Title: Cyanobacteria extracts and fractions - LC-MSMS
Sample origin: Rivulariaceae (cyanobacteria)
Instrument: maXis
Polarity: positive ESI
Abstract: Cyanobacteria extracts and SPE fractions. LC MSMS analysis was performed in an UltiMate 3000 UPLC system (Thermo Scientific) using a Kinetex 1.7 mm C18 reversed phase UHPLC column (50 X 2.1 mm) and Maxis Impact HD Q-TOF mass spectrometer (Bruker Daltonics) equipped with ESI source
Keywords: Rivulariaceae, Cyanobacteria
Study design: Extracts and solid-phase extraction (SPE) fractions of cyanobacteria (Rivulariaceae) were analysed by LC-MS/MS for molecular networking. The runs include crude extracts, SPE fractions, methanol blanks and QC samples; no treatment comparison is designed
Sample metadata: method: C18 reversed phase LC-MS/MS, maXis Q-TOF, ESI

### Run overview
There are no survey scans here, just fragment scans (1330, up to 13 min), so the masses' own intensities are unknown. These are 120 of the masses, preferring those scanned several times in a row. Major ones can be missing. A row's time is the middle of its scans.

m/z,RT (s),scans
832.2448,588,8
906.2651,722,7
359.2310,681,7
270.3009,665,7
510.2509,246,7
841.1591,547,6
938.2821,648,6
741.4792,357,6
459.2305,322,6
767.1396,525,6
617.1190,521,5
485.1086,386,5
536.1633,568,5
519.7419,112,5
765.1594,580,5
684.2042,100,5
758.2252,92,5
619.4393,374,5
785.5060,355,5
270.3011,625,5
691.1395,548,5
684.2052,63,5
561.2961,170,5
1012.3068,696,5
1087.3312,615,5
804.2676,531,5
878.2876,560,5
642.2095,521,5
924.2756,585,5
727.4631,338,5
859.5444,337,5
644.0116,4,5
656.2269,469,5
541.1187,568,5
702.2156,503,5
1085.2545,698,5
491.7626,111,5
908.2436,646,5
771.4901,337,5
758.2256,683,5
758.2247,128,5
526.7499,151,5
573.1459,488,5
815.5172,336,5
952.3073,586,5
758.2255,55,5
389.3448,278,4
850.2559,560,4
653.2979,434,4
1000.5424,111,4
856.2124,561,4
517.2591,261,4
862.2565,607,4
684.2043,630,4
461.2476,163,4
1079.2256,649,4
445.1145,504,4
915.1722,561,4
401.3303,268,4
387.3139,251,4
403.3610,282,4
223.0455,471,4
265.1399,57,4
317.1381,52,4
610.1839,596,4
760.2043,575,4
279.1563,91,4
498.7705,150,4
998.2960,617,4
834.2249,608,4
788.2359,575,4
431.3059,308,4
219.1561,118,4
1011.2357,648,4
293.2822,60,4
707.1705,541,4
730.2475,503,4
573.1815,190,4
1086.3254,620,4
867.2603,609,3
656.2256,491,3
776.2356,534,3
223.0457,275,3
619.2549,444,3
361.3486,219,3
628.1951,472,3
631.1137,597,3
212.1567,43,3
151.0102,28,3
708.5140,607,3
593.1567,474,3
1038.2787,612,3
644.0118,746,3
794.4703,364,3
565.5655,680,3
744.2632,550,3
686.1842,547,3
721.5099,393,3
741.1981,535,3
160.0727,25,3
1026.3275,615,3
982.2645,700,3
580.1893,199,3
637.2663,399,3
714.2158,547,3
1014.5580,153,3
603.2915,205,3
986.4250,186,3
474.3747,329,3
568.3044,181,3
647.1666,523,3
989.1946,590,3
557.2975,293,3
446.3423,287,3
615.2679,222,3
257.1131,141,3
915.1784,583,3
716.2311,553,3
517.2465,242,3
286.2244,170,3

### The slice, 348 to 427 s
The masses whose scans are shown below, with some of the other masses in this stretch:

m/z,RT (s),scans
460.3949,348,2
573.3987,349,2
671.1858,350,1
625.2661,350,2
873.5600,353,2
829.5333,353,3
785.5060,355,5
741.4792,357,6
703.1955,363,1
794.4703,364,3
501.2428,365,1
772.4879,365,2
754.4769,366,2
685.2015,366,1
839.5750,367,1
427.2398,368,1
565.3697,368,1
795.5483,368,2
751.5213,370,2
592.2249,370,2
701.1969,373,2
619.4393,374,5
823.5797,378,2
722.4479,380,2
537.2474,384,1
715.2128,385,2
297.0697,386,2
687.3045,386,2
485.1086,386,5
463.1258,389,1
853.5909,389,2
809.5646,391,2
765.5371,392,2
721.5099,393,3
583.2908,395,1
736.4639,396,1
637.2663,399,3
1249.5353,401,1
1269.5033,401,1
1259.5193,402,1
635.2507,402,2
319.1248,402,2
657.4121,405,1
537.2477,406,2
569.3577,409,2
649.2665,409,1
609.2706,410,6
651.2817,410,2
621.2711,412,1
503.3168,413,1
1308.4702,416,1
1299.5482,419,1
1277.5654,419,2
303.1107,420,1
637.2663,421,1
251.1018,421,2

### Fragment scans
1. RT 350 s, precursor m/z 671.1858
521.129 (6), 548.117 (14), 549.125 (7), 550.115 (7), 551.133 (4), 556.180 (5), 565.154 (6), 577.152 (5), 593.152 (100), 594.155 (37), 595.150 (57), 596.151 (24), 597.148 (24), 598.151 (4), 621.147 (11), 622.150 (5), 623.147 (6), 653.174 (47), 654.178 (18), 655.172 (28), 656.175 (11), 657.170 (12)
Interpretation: Not annotated.

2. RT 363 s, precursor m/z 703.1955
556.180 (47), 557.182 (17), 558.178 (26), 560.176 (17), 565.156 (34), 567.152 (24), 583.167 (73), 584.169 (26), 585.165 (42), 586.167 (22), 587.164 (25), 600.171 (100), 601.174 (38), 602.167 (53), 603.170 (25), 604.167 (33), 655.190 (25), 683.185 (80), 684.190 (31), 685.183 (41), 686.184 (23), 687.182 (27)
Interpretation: Candidate ion formulas, none certain: C28H33F2N4O15+, score 0.71. Top candidate: [M+H]+ of C28H32F2N4O15. Under C28H33F2N4O15+: peaks explained: 685.183 C28H31F2N4O14+, 683.185 C28H32FN4O15+, 604.167 C25H31FNO15+. Neutral losses: HF to 683.185.

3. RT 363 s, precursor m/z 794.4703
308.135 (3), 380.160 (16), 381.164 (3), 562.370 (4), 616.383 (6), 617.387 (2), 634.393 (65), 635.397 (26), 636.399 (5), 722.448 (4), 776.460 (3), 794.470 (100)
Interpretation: Best ion formula, uncertain: C40H69NNaO13+.
Peaks: 794.470: precursor | 776.460: C40H67NNaO12+ (H2O lost) | 616.383: C33H55NNaO8+ (C7H14O5 lost) | 308.135: C12H22NO8+

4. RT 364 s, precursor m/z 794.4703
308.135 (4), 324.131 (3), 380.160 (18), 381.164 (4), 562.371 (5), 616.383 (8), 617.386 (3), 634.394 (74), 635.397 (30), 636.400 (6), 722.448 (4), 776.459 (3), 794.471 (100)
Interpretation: Likely formula C40H69NO13 ([M+Na]+, ion C40H69NNaO13+).
Peaks: 794.471: precursor | 776.459: C40H67NNaO12+ (H2O lost) | 616.383: C33H55NNaO8+ (C7H14O5 lost) | 308.135: C12H22NO8+

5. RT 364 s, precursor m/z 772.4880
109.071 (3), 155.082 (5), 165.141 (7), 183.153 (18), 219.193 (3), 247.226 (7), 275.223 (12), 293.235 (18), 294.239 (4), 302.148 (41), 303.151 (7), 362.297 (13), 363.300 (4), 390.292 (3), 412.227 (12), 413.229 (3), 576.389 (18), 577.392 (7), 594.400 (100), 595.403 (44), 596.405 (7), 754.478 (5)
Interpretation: Appears at about the same time as scan 4, and the two masses fit one molecule, C40H69NO13, as [M+Na]+ there and [M+H]+ here. The ion is then C40H70NO13+.
Peaks: 754.478: C40H68NO12+ (H2O lost) | 594.400: C33H56NO8+ (C7H14O5 lost) | 576.389: C33H54NO7+ (C7H16O6 lost) | 412.227: C28H30NO2+ | 247.226: C14H31O3+

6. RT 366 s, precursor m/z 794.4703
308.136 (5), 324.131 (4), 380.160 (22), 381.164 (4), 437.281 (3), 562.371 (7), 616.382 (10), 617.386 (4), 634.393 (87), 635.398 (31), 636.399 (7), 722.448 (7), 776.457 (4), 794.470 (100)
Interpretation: Best ion formula, uncertain: C40H69NNaO13+.
Peaks: 794.470: precursor | 776.457: C40H67NNaO12+ (H2O lost) | 616.382: C33H55NNaO8+ (C7H14O5 lost) | 324.131: C12H22NO9+ | 308.136: C12H22NO8+

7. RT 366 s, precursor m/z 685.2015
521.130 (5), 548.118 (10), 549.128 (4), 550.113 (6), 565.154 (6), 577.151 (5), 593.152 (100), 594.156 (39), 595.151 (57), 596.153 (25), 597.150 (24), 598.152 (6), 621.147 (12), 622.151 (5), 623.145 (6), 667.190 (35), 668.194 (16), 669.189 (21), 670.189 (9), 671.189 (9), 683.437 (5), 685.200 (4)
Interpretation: Candidate ion formulas, none certain: C29H34N4NaO14+, score 0.14; C24H38N4O17P+, score 0.09.

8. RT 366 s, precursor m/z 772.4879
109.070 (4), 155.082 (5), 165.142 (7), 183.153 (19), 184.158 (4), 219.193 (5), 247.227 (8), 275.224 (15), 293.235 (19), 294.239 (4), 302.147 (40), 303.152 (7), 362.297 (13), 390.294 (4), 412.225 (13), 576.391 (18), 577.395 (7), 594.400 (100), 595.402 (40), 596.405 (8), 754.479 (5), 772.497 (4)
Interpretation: Elutes with scan 4, and together they fit one molecule, C40H69NO13, as [M+Na]+ there and [M+H]+ here. The ion is then C40H70NO13+.
Peaks: 754.479: C40H68NO12+ (H2O lost) | 594.400: C33H56NO8+ (C7H14O5 lost) | 576.391: C33H54NO7+ (C7H16O6 lost) | 412.225: C28H30NO2+ | 247.227: C14H31O3+

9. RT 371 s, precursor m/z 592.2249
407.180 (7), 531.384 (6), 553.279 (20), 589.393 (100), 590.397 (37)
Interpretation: Best ion formula, uncertain: C28H33F3N5O4S+. Some main peaks are unassigned, so the spectrum may be mixed.

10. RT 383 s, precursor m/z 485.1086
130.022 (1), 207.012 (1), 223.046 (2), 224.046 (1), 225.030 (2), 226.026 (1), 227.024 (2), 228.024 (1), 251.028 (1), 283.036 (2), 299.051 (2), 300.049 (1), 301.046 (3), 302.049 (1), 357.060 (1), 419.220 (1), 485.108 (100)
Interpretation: Best ion formula, uncertain: C22H22NaO11+. A better scan would help confirm this.
Peaks: 485.108: precursor | 301.046: C17H10NaO4+ (C5H12O7 lost) | 299.051: C14H12NaO6+ (C8H10O5 lost) | 223.046: C7H11O8+

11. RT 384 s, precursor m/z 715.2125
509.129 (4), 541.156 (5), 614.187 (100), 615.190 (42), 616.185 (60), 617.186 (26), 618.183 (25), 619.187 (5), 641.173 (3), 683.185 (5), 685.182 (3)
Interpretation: Candidate ion formulas, none certain: C25H40N4O18P+, score 0.11.

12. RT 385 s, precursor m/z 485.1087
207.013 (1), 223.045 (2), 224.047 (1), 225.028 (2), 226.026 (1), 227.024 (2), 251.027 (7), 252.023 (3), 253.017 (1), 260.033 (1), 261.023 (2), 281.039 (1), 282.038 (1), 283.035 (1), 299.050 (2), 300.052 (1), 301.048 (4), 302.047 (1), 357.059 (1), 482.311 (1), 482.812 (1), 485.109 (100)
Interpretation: Best ion formula, uncertain: C22H22NaO11+. A better scan would help confirm this.
Peaks: 485.109: precursor | 299.050: C14H12NaO6+ (C8H10O5 lost) | 223.045: C7H11O8+ | 207.013: C6H7O8+

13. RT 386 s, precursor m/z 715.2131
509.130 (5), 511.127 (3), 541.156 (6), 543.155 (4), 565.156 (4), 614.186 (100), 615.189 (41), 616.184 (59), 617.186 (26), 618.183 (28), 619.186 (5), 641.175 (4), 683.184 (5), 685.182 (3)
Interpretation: Candidate ion formulas, none certain: C31H39O19+, score 0.66. Top candidate: [M+H]+ of C31H38O19.

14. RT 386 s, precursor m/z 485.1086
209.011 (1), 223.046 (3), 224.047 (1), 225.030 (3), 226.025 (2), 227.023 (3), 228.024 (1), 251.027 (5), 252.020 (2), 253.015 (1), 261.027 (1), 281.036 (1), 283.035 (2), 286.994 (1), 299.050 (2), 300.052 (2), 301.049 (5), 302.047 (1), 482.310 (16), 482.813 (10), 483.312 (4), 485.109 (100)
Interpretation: Best ion formula, uncertain: C22H22NaO11+. A better scan would help confirm this.

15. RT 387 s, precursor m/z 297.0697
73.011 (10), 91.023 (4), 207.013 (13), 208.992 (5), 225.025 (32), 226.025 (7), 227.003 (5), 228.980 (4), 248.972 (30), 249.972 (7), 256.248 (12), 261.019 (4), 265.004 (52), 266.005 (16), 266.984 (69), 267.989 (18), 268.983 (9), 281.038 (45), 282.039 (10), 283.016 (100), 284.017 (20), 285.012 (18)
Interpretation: Reads as metal adduct ion.

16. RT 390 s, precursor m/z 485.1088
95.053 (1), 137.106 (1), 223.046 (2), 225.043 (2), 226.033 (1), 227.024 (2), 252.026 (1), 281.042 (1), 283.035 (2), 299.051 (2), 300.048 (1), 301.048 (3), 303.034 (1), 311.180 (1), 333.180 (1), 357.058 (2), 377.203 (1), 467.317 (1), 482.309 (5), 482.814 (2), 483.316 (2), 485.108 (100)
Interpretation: Best ion formula, uncertain: C22H22NaO11+. A better scan would help confirm this.

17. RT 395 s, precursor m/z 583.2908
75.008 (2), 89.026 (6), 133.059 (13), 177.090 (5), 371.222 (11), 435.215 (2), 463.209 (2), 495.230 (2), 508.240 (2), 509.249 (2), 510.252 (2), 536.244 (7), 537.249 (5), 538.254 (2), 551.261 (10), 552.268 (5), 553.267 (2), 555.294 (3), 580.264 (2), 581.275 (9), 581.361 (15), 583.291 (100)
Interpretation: Neutral losses: CH4O to 551.261. Small ions: 75.008 C2H3O3+.

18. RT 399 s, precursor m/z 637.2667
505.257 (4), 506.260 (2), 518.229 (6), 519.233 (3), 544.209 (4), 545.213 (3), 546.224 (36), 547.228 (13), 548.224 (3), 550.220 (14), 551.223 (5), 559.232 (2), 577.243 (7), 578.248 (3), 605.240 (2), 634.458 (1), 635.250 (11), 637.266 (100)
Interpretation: Best ion formula, uncertain: C35H41O11+. The call may need more than this one scan.
Peaks: 637.266: precursor | 605.240: C34H37O10+ (CH4O lost) | 577.243: C33H37O9+ (C2H4O2 lost) | 559.232: C33H35O8+ (C2H6O3 lost) | 545.213: C32H33O8+ (C3H8O3 lost) | 519.233: C31H35O7+ (C4H6O4 lost) | 505.257: C31H37O6+ (C4H4O5 lost)
Chance of each structure for C35H40O11 [M+H]+: chloramultilide D, CC=C(C)C(=O)OCC1(O)C2CC2C2(C)C3CC4(O)C5=C(C6=C(C)C(=O)OC6(O)C(O)C5(C)C5CC54)C34OC(=O)C(CO)=C4CC12: 0.10 | other: 0.90

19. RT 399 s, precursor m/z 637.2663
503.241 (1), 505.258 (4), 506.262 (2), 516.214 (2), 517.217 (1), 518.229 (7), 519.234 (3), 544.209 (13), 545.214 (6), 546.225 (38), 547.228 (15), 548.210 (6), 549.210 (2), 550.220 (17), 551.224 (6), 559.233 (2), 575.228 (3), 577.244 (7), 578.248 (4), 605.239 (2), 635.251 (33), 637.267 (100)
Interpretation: Best ion formula, uncertain: C35H41O11+. The call may need more than this one scan.
Peaks: 637.267: precursor | 605.239: C34H37O10+ (CH4O lost) | 577.244: C33H37O9+ (C2H4O2 lost) | 575.228: C33H35O9+ (C2H6O2 lost) | 559.233: C33H35O8+ (C2H6O3 lost) | 549.210: C31H33O9+ (C4H8O2 lost) | 545.214: C32H33O8+ (C3H8O3 lost) | 505.258: C31H37O6+ (C4H4O5 lost)
Chance of each structure for C35H40O11 [M+H]+: chloramultilide D, CC=C(C)C(=O)OCC1(O)C2CC2C2(C)C3CC4(O)C5=C(C6=C(C)C(=O)OC6(O)C(O)C5(C)C5CC54)C34OC(=O)C(CO)=C4CC12: 0.11 | other: 0.89

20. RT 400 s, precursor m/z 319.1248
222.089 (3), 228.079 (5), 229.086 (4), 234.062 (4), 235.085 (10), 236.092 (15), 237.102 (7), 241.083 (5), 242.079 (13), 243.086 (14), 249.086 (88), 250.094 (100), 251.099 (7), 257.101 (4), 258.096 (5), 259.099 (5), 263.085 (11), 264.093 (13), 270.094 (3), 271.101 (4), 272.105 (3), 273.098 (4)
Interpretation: Reads as metal adduct ion.

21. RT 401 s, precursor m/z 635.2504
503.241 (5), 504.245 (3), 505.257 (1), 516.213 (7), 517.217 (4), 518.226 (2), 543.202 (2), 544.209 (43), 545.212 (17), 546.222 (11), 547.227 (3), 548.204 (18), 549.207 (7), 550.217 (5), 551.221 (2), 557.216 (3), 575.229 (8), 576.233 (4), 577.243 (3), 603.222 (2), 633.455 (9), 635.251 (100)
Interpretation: Candidate ion formulas, none certain: C28H44O14P+, score 0.09.

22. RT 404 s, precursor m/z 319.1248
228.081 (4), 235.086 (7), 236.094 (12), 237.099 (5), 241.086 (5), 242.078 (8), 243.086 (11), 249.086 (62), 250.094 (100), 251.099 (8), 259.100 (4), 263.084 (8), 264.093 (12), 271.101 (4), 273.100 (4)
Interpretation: Reads as metal adduct ion.

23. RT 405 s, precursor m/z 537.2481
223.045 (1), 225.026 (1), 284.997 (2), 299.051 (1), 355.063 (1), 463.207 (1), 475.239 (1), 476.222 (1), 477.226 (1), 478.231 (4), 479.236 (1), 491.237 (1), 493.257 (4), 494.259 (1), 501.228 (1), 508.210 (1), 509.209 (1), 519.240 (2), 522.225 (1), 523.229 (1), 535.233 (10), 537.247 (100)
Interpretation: Level 4: C25H29FN10O3 | [M+H]+.
Peaks: 537.247: precursor | 523.229: C24H28FN10O3+ (CH2 lost) | 519.240: C25H28FN10O2+ (H2O lost) | 501.228: C25H26FN10O+ (2 H2O lost) | 493.257: C24H30FN10O+ (CO2 lost) | 478.231: C23H28N9O3+ (C2H2FN lost) | 477.226: C23H26FN10O+ (C2H4O2 lost)

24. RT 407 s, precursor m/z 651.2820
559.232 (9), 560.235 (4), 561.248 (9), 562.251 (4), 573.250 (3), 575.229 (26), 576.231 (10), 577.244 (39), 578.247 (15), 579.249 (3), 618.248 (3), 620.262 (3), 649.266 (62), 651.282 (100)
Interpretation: Candidate ion formulas, none certain: C34H44NaO11+, score 0.11; C36H43O11+, score 0.10.

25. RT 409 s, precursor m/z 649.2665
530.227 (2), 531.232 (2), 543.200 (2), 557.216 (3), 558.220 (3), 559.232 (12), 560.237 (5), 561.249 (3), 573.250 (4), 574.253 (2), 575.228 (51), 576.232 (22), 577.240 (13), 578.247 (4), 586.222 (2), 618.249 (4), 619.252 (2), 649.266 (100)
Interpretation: Candidate ion formulas, none certain: C36H41O11+, score 0.11.

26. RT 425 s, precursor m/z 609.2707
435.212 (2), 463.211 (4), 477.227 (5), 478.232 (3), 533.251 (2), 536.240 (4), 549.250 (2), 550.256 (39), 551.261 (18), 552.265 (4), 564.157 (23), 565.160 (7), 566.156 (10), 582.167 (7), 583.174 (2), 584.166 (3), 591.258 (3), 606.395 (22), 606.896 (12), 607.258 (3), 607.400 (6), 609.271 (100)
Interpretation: Best ion formula, uncertain: C32H42NaO10+.

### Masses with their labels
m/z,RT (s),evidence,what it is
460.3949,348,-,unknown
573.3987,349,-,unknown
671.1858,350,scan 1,unknown
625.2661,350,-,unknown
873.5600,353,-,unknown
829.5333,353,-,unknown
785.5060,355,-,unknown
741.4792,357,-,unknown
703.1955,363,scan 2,unknown
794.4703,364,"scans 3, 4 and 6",probably C40H69NO13 [M+Na]+
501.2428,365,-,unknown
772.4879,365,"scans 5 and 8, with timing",probably [M+H]+ of the molecule that gives 794.4703 (C40H69NO13)
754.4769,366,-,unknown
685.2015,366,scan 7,unknown
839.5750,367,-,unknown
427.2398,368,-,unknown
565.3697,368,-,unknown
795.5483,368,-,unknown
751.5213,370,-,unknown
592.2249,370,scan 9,tentatively C28H33F3N5O4S+ (the spectrum may be mixed)
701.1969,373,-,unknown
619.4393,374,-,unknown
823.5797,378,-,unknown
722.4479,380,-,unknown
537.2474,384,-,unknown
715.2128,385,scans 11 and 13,unknown
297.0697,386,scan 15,probably a metal adduct ion
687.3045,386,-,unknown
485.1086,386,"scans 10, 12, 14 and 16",tentatively C22H22NaO11+
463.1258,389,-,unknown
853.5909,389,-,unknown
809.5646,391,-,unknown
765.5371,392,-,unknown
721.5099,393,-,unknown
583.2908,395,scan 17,unknown
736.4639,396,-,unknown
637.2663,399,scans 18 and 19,tentatively C35H41O11+
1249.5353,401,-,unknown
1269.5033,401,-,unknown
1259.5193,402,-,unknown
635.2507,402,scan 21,unknown
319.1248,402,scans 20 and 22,probably a metal adduct ion
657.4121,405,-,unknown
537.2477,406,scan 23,probably C25H29FN10O3 [M+H]+
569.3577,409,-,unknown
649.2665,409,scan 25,unknown
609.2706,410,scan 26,tentatively C32H42NaO10+
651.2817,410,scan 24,unknown
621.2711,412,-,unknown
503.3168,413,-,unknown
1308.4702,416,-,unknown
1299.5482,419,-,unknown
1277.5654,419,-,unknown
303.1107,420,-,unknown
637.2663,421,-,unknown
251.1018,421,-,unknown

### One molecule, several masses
- At 364 s, 2 masses probably come from one molecule, C40H69NO13: 794.4703 [M+Na]+ and 772.4879 [M+H]+.